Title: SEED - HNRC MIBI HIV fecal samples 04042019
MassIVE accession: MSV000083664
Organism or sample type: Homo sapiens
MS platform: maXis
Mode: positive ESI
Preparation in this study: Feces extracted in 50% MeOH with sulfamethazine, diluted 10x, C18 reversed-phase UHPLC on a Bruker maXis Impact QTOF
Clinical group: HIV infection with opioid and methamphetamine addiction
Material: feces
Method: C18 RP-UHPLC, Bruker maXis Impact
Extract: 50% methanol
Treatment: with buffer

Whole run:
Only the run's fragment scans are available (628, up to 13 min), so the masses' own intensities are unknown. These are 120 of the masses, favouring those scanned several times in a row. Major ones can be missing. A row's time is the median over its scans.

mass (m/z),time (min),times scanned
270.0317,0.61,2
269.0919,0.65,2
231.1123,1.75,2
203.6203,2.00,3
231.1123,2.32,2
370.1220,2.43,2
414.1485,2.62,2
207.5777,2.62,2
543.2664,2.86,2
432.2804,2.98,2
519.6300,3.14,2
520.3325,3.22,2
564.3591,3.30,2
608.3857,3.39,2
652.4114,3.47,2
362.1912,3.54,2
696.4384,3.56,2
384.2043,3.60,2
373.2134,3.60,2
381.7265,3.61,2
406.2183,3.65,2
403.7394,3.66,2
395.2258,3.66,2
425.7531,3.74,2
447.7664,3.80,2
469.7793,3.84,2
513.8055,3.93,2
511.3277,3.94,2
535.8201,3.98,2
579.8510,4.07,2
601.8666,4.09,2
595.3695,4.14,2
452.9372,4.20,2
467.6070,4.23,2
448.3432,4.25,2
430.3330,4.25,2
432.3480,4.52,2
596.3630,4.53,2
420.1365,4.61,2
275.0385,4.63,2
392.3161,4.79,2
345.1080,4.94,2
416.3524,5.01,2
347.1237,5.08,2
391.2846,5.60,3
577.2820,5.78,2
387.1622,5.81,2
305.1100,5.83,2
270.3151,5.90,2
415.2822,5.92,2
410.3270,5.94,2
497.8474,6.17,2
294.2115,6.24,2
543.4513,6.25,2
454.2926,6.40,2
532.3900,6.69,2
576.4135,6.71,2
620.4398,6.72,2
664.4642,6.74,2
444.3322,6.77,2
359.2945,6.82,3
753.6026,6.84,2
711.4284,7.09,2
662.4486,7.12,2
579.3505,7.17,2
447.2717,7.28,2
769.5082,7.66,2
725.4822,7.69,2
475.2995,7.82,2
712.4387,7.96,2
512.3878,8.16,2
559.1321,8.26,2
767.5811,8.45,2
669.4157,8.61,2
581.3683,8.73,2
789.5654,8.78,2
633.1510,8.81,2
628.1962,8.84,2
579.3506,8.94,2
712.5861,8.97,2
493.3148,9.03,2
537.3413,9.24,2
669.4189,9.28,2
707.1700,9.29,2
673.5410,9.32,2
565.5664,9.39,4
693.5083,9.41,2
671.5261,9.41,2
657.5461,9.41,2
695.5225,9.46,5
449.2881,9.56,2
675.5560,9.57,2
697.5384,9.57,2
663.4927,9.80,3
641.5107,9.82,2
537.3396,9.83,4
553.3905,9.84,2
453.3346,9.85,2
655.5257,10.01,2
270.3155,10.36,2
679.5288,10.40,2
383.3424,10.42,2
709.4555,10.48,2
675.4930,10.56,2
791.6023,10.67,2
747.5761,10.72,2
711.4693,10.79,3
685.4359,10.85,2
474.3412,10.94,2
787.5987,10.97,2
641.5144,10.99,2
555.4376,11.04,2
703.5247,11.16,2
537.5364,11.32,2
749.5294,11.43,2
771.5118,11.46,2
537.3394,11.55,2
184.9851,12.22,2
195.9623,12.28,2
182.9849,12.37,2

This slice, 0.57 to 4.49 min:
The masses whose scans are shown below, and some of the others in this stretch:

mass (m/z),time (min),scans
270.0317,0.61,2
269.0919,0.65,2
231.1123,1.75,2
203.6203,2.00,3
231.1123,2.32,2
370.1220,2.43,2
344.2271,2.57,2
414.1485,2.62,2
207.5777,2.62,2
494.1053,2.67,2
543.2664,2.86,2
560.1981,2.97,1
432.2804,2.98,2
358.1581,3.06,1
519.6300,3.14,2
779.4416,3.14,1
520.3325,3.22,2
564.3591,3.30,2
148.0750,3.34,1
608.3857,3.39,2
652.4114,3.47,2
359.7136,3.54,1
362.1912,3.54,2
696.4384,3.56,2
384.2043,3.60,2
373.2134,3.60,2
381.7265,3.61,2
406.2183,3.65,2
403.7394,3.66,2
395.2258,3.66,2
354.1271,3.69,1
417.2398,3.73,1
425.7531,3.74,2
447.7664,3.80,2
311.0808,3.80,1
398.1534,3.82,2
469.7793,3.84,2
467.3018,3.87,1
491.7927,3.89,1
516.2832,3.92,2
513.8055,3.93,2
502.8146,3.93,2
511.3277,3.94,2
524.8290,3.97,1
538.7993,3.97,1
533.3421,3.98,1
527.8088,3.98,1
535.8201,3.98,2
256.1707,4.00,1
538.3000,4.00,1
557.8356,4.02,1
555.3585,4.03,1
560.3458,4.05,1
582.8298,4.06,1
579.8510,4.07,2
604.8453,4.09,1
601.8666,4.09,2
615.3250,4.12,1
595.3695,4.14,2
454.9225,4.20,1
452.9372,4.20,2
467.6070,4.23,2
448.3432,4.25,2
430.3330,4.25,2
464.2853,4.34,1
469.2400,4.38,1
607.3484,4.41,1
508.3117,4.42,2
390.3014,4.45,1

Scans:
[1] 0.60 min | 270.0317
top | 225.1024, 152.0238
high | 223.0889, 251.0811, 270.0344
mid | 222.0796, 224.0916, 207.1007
Best ion formula, uncertain: C8H10FN3NaO3S+. A better scan would help confirm this.

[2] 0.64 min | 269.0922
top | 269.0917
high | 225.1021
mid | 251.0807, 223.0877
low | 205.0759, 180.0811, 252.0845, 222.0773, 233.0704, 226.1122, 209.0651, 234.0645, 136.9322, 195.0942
C15H13N2O3+; most likely C15H12N2O3 as [M+H]+. No structure assigned. Estimated probability 0.81.
Peaks:
180.0811 C13H10N+ (loss of C2H3NO3)
205.0759 C14H9N2+ (loss of CH2O2 + H2O)
225.1021 C14H13N2O+ (loss of CO2)
233.0704 C15H9N2O+ (loss of 2 H2O)
251.0807 C15H11N2O2+ (loss of H2O)
269.0917 precursor

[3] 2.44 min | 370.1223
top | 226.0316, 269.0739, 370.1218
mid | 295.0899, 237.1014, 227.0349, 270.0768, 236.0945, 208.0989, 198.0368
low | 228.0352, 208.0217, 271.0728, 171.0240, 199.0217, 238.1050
C19H20N3O3S+; most likely C19H19N3O3S as [M+H]+. No structure assigned. Estimated probability 0.97. Likely class: Benzothiazepines.
Possible structures for C19H19N3O3S [M+H]+ (probability):
O=C(O)CN1CCN(C2=Nc3ccc(O)cc3Sc3ccccc32)CC1 (in silico) 20%
something else 80%
Peaks:
198.0368 C12H8NS+
226.0316 C13H8NOS+
236.0945 C15H12N2O+•
237.1014 C15H13N2O+
269.0739 C15H13N2OS+
295.0899 C17H15N2OS+ (loss of C2H5NO2)
370.1218 precursor

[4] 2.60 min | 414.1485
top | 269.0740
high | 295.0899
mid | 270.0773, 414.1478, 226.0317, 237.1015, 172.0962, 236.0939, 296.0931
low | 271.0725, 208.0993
C21H24N3O4S+; most likely C21H23N3O4S as [M+H]+. No structure assigned. Estimated probability 0.98.
Possible structures for C21H23N3O4S [M+H]+ (probability):
O=C(O)COCCN1CCN(C2=Nc3ccc(O)cc3Sc3ccccc32)CC1 (in silico) 17%
something else 83%
Peaks:
172.0962 C8H14NO3+
226.0317 C13H8NOS+
236.0939 C9H18NO4S+
237.1015 C15H13N2O+
269.0740 C15H13N2OS+
295.0899 C17H15N2OS+
414.1478 precursor

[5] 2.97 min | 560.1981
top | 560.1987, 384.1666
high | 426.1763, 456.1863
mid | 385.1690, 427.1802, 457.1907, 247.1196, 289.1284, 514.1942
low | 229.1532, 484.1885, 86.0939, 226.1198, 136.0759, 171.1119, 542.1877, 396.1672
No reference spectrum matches. No confident formula.

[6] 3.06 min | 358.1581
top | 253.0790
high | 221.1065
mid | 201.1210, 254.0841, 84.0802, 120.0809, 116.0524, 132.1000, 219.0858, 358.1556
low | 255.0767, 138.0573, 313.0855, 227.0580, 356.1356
C19H24N3O2S+; most likely C19H23N3O2S as [M+H]+. No structure assigned. Estimated probability 0.77.
Possible structures for C19H23N3O2S [M+H]+ (probability):
OCCN(CCO)CCN=C1Nc2ccccc2Sc2ccccc21 (in silico) 17%
OCCOCCNCCN=C1Nc2ccccc2Sc2ccccc21 (in silico) 5%
something else 78%
Peaks:
84.0802 C5H10N+
116.0524 C5H10NS+
120.0809 C8H10N+
221.1065 C15H13N2+
253.0790 C15H13N2S+
358.1556 precursor

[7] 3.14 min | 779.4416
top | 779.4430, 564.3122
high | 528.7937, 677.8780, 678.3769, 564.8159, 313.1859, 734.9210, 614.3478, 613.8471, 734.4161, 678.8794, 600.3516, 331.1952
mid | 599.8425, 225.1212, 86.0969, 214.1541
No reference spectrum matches. No confident formula. Precursor loses CH3NO to 734.4161.

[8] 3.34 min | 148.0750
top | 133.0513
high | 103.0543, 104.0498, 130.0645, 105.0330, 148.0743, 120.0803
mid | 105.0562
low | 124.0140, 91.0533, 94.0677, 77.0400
C9H9NO, [M+H]+: 3-methyl-2-oxindole or an isomer (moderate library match). CC1C(=O)Nc2ccccc21 Could also be Cc1c(O)[nH]c2ccccc12.
Peaks:
91.0533 C7H7+ (loss of C2H3NO)
103.0543 C8H7+ (loss of CH3NO)
104.0498 C7H6N+ (loss of C2H4O)
105.0330 C7H5O+ (loss of C2H5N)
120.0803 C8H10N+ (loss of CO)
130.0645 C9H8N+ (loss of H2O)
133.0513 C8H7NO+•
148.0743 precursor

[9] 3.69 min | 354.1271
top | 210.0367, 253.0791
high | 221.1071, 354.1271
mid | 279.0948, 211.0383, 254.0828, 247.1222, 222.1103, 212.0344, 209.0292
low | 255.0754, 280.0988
C19H20N3O2S+; most likely C19H19N3O2S as [M+H]+. No structure assigned. Estimated probability 1.00. Likely class: Benzothiazepines.
Possible structures for C19H19N3O2S [M+H]+ (probability):
O=C(O)CN1CCN(C2=Nc3ccccc3Sc3ccccc32)CC1 (in silico) 21%
something else 79%
Peaks:
210.0367 C13H8NS+
221.1071 C15H13N2+
247.1222 C17H15N2+
253.0791 C15H13N2S+
279.0948 C17H15N2S+ (loss of C2H5NO2)
354.1271 precursor

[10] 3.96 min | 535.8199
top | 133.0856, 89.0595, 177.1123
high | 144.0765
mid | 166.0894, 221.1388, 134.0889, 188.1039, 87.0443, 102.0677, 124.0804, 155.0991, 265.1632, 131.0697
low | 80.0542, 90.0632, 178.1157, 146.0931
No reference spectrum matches. No confident formula. Small ions: 144.0765 C5H10N3O2+, 133.0856 C6H13O3+, 131.0697 C6H11O3+, 89.0595 C4H9O2+, 87.0443 C4H7O2+. Often a marker: 133.0856 (polyethylene glycol unit), 89.0595 (polyethylene glycol unit); isomers are possible.

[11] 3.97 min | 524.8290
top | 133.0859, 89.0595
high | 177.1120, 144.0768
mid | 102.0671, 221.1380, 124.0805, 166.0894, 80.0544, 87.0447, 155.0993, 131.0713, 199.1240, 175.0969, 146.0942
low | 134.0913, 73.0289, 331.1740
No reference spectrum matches. No confident formula. Small ions: 133.0859 C6H13O3+, 89.0595 C4H9O2+. Often a marker: 133.0859 (polyethylene glycol unit), 89.0595 (polyethylene glycol unit); isomers are possible.

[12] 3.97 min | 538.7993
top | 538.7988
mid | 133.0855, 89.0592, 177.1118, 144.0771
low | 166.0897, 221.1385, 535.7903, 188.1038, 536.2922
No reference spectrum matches. No confident formula. Small ions: 133.0855 C6H13O3+, 89.0592 C4H9O2+. Often a marker: 133.0855 (polyethylene glycol unit), 89.0592 (polyethylene glycol unit); isomers are possible.

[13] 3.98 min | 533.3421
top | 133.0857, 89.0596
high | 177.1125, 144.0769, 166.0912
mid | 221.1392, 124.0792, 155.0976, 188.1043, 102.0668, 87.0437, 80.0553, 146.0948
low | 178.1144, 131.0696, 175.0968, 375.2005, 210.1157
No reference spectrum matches. No confident formula. Small ions: 133.0857 C6H13O3+, 89.0596 C4H9O2+, 87.0437 C4H7O2+. Often a marker: 133.0857 (polyethylene glycol unit), 89.0596 (polyethylene glycol unit); isomers are possible.

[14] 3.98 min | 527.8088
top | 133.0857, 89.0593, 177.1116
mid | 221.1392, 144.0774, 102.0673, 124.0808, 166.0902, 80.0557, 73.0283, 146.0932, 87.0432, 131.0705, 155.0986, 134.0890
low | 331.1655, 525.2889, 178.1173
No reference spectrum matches. No confident formula. Small ions: 133.0857 C6H13O3+, 131.0705 C6H11O3+, 89.0593 C4H9O2+, 87.0432 C4H7O2+, 73.0283 C3H5O2+. Often a marker: 133.0857 (polyethylene glycol unit), 89.0593 (polyethylene glycol unit); isomers are possible.

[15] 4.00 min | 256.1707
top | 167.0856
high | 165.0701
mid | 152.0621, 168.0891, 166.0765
The ion is C17H22NO+. Estimated probability 1.00. Likely class: Benzene and substituted derivatives.
Peaks:
152.0621 C12H8+•
167.0856 C13H11+ (loss of C4H11NO)

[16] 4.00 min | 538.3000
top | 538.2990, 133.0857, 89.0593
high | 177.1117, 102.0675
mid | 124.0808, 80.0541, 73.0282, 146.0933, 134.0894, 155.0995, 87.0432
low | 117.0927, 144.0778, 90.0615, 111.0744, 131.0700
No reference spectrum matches. No confident formula. Small ions: 133.0857 C6H13O3+, 89.0593 C4H9O2+, 87.0432 C4H7O2+, 73.0282 C3H5O2+. Often a marker: 133.0857 (polyethylene glycol unit), 89.0593 (polyethylene glycol unit); isomers are possible.

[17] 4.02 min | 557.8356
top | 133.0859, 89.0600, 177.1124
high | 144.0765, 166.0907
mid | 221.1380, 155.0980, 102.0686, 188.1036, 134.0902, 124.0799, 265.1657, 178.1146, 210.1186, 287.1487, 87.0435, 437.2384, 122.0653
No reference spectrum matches. No confident formula. Small ions: 144.0765 C5H10N3O2+, 133.0859 C6H13O3+, 89.0600 C4H9O2+, 87.0435 C4H7O2+. Often a marker: 133.0859 (polyethylene glycol unit), 89.0600 (polyethylene glycol unit); isomers are possible.

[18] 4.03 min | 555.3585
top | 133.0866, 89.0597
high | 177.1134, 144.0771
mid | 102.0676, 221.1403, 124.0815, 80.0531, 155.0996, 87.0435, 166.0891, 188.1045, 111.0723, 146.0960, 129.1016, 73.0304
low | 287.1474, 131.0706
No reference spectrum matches. No confident formula. Small ions: 146.0960 C10H12N+, 129.1016 C6H13N2O+, 89.0597 C4H9O2+, 87.0435 C4H7O2+. Often a marker: 89.0597 (polyethylene glycol unit); isomers are possible.

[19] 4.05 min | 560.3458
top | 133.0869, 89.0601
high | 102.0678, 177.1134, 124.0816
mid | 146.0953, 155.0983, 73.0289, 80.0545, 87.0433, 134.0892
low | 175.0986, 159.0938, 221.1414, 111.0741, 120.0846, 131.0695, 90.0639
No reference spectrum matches. No confident formula. Small ions: 89.0601 C4H9O2+, 87.0433 C4H7O2+. Often a marker: 89.0601 (polyethylene glycol unit); isomers are possible.

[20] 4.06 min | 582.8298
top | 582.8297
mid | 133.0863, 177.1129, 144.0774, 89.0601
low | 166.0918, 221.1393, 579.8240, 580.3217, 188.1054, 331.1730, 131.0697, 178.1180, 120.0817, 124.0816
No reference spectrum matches. No confident formula. Small ions: 131.0697 C6H11O3+, 89.0601 C4H9O2+. Often a marker: 89.0601 (polyethylene glycol unit); isomers are possible.

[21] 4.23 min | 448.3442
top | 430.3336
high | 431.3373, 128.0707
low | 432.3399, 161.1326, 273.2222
Best ion formula, uncertain: C27H46NO4+. A better scan would help confirm this.

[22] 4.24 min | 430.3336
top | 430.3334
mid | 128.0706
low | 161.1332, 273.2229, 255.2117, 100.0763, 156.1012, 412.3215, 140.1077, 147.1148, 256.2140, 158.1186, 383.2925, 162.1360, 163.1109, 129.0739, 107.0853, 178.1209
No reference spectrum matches. No confident formula. Precursor loses H2O to 412.3215. Small ions: 156.1012 C8H14NO2+, 128.0706 C6H10NO2+, 107.0853 C8H11+.

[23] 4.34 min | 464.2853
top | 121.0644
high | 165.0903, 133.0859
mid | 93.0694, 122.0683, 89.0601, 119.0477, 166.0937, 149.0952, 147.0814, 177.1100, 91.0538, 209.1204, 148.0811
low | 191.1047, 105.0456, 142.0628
Tentatively OCCOCCOCCOCCOCCOCCOCCOCCOc1ccccc1 (C22H38O9, [M+NH4]+). Estimated probability 0.66. Likely class: Phenol ethers.
Possible structures for C22H38O9 [M+NH4]+ (probability):
OCCOCCOCCOCCOCCOCCOCCOCCOc1ccccc1 66%
something else 34%
Peaks:
89.0601 C4H9O2+
91.0538 C7H7+
93.0694 C7H9+
121.0644 C8H9O+
133.0859 C6H13O3+
149.0952 C10H13O+
165.0903 C10H13O2+

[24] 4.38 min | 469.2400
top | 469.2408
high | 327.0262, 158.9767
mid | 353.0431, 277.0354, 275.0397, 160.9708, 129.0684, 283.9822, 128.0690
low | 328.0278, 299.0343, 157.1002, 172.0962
Elutes with scan 23, and the two masses fit one molecule, C22H38O9, as [M+NH4]+ there and [M+Na]+ here. The ion is then C22H38NaO9+.

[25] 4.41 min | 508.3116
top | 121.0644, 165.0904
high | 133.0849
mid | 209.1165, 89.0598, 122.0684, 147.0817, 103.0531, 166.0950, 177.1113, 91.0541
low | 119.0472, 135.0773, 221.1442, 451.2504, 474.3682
[M+NH4]+ of C24H42O10, probably OCCOCCOCCOCCOCCOCCOCCOCCOCCOc1ccccc1. Estimated probability 0.74. Likely class: Phenol ethers.
Possible structures for C24H42O10 [M+NH4]+ (probability):
OCCOCCOCCOCCOCCOCCOCCOCCOCCOc1ccccc1 74%
something else 26%
Peaks:
89.0598 C4H9O2+ from *CCOCCO
91.0541 C7H7+
103.0531 C8H7+
121.0644 C8H9O+ from *CCOc1ccccc1
133.0849 C6H13O3+ from *CCOCCOCCO
165.0904 C10H13O2+ from *CCOCCOc1ccccc1
177.1113 C8H17O4+ from *CCOCCOCCOCCO
209.1165 C12H17O3+ from *CCOCCOCCOc1ccccc1

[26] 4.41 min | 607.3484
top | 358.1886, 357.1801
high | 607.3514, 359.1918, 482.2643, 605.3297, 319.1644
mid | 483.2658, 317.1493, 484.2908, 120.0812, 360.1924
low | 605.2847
Best ion formula, uncertain: C34H47N4O6+. Estimated probability 0.69.
Possible structures for C34H46N4O6 [M+H]+ (probability):
CCC1=C(C)C(Cc2[nH]c(C=C3N=C(CC4NC(=O)C(C)C4CC)C(C)=C3CCC(=O)O)c(CCC(=O)OC)c2C)NC1=O (in silico) 14%
CCC1=C(C)C(Cc2[nH]c(C=C3N=C(CC4NC(=O)C(C)C4CC)C(C)=C3CCC(=O)OC)c(CCC(=O)O)c2C)NC1=O (in silico) 3%
something else 83%
Peaks:
120.0812 C8H10N+
317.1493 C17H21N2O4+
319.1644 C17H23N2O4+
357.1801 C20H25N2O4+
358.1886 C20H26N2O4+•
482.2643 C27H36N3O5+
607.3514 precursor

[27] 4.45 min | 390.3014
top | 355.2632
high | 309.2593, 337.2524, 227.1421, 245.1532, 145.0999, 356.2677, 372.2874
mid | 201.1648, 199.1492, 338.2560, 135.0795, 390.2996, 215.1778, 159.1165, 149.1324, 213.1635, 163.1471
The ion is C24H40NO3+. Estimated probability 0.98. Likely class: Steroids and steroid derivatives.
Peaks:
135.0795 C9H11O+
145.0999 C11H13+
149.1324 C11H17+
159.1165 C12H15+
163.1471 C12H19+
213.1635 C16H21+
215.1778 C16H23+
245.1532 C16H21O2+
337.2524 C24H33O+ (loss of 2 H2O + NH3)
355.2632 C24H35O2+ (loss of H2O + NH3)
372.2874 C24H38NO2+ (loss of H2O)
390.2996 precursor

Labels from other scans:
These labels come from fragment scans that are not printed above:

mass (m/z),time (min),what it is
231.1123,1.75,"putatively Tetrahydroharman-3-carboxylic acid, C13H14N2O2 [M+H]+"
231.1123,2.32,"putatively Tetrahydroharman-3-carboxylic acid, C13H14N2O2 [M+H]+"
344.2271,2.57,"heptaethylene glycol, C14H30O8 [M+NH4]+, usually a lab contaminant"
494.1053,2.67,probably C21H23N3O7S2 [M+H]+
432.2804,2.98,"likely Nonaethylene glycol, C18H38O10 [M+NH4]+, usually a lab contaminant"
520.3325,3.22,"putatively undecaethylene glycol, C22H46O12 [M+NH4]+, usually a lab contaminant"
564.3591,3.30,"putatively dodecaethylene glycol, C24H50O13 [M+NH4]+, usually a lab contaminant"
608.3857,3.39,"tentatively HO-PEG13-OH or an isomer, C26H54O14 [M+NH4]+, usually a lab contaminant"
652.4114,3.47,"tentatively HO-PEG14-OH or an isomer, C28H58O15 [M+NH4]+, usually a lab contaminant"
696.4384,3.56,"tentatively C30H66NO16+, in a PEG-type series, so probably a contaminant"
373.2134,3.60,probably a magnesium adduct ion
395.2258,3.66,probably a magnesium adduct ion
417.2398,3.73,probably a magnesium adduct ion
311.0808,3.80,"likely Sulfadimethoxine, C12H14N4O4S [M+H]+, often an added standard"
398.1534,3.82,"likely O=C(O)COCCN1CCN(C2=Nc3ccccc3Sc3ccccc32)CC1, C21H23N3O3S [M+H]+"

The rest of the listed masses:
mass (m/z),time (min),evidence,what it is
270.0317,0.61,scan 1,tentatively C8H10FN3NaO3S+
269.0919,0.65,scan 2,probably C15H12N2O3 [M+H]+
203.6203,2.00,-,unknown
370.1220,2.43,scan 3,probably C19H19N3O3S [M+H]+
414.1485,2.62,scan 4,probably C21H23N3O4S [M+H]+
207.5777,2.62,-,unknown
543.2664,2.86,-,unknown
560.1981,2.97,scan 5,unknown
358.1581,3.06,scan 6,probably C19H23N3O2S [M+H]+
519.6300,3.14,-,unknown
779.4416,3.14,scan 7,unknown
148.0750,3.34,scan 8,"tentatively 3-methyl-2-oxindole or an isomer, C9H9NO [M+H]+"
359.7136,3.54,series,"likely a PEG-type polymer or detergent, in a series with steps of C2H4O"
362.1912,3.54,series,"likely a PEG-type polymer or detergent, in a series with steps of C2H4O"
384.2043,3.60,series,"likely a PEG-type polymer or detergent, in a series with steps of C2H4O"
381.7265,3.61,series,"likely a PEG-type polymer or detergent, in a series with steps of C2H4O"
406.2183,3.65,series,"likely a PEG-type polymer or detergent, in a series with steps of C2H4O"
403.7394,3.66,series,"likely a PEG-type polymer or detergent, in a series with steps of C2H4O"
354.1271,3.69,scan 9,probably C19H19N3O2S [M+H]+
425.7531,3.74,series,"likely a PEG-type polymer or detergent, in a series with steps of C2H4O"
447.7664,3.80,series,"likely a PEG-type polymer or detergent, in a series with steps of C2H4O"
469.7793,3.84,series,"likely a PEG-type polymer or detergent, in a series with steps of C2H4O"
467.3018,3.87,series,"likely a PEG-type polymer or detergent, in a series with steps of C2H4O"
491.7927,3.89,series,"likely a PEG-type polymer or detergent, in a series with steps of C2H4O"
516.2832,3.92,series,"likely a PEG-type polymer or detergent, in a series with steps of C2H4O"
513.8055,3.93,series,"likely a PEG-type polymer or detergent, in a series with steps of C2H4O"
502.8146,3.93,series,"likely a PEG-type polymer or detergent, in a series with steps of C2H4O"
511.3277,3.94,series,"likely a PEG-type polymer or detergent, in a series with steps of C2H4O"
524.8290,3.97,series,"likely a PEG-type polymer or detergent, in a series with steps of C2H4O"
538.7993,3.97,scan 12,unknown
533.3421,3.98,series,"likely a PEG-type polymer or detergent, in a series with steps of C2H4O"
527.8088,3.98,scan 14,unknown
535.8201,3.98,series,"likely a PEG-type polymer or detergent, in a series with steps of C2H4O"
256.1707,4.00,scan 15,C17H22NO+
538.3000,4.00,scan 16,unknown
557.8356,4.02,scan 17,unknown
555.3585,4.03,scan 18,unknown
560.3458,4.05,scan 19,unknown
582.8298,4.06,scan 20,unknown
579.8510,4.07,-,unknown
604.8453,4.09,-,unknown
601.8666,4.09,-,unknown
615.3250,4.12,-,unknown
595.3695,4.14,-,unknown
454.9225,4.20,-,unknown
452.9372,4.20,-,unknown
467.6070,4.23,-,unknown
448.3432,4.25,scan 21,tentatively C27H46NO4+
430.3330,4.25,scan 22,unknown
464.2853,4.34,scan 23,"tentatively OCCOCCOCCOCCOCCOCCOCCOCCOc1ccccc1, C22H38O9 [M+NH4]+, usually a lab contaminant"
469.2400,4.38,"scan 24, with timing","probably [M+Na]+ of the molecule that gives 464.2853 (tentatively OCCOCCOCCOCCOCCOCCOCCOCCOc1ccccc1), usually a lab contaminant"
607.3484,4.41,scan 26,tentatively C34H47N4O6+
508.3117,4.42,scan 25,"likely OCCOCCOCCOCCOCCOCCOCCOCCOCCOc1ccccc1, C24H42O10 [M+NH4]+, usually a lab contaminant"
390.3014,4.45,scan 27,C24H40NO3+

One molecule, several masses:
- At 4.34 min, 2 masses probably come from one molecule, tentatively OCCOCCOCCOCCOCCOCCOCCOCCOc1ccccc1 (C22H38O9), usually a lab contaminant: 464.2853 [M+NH4]+ and 469.2400 [M+Na]+.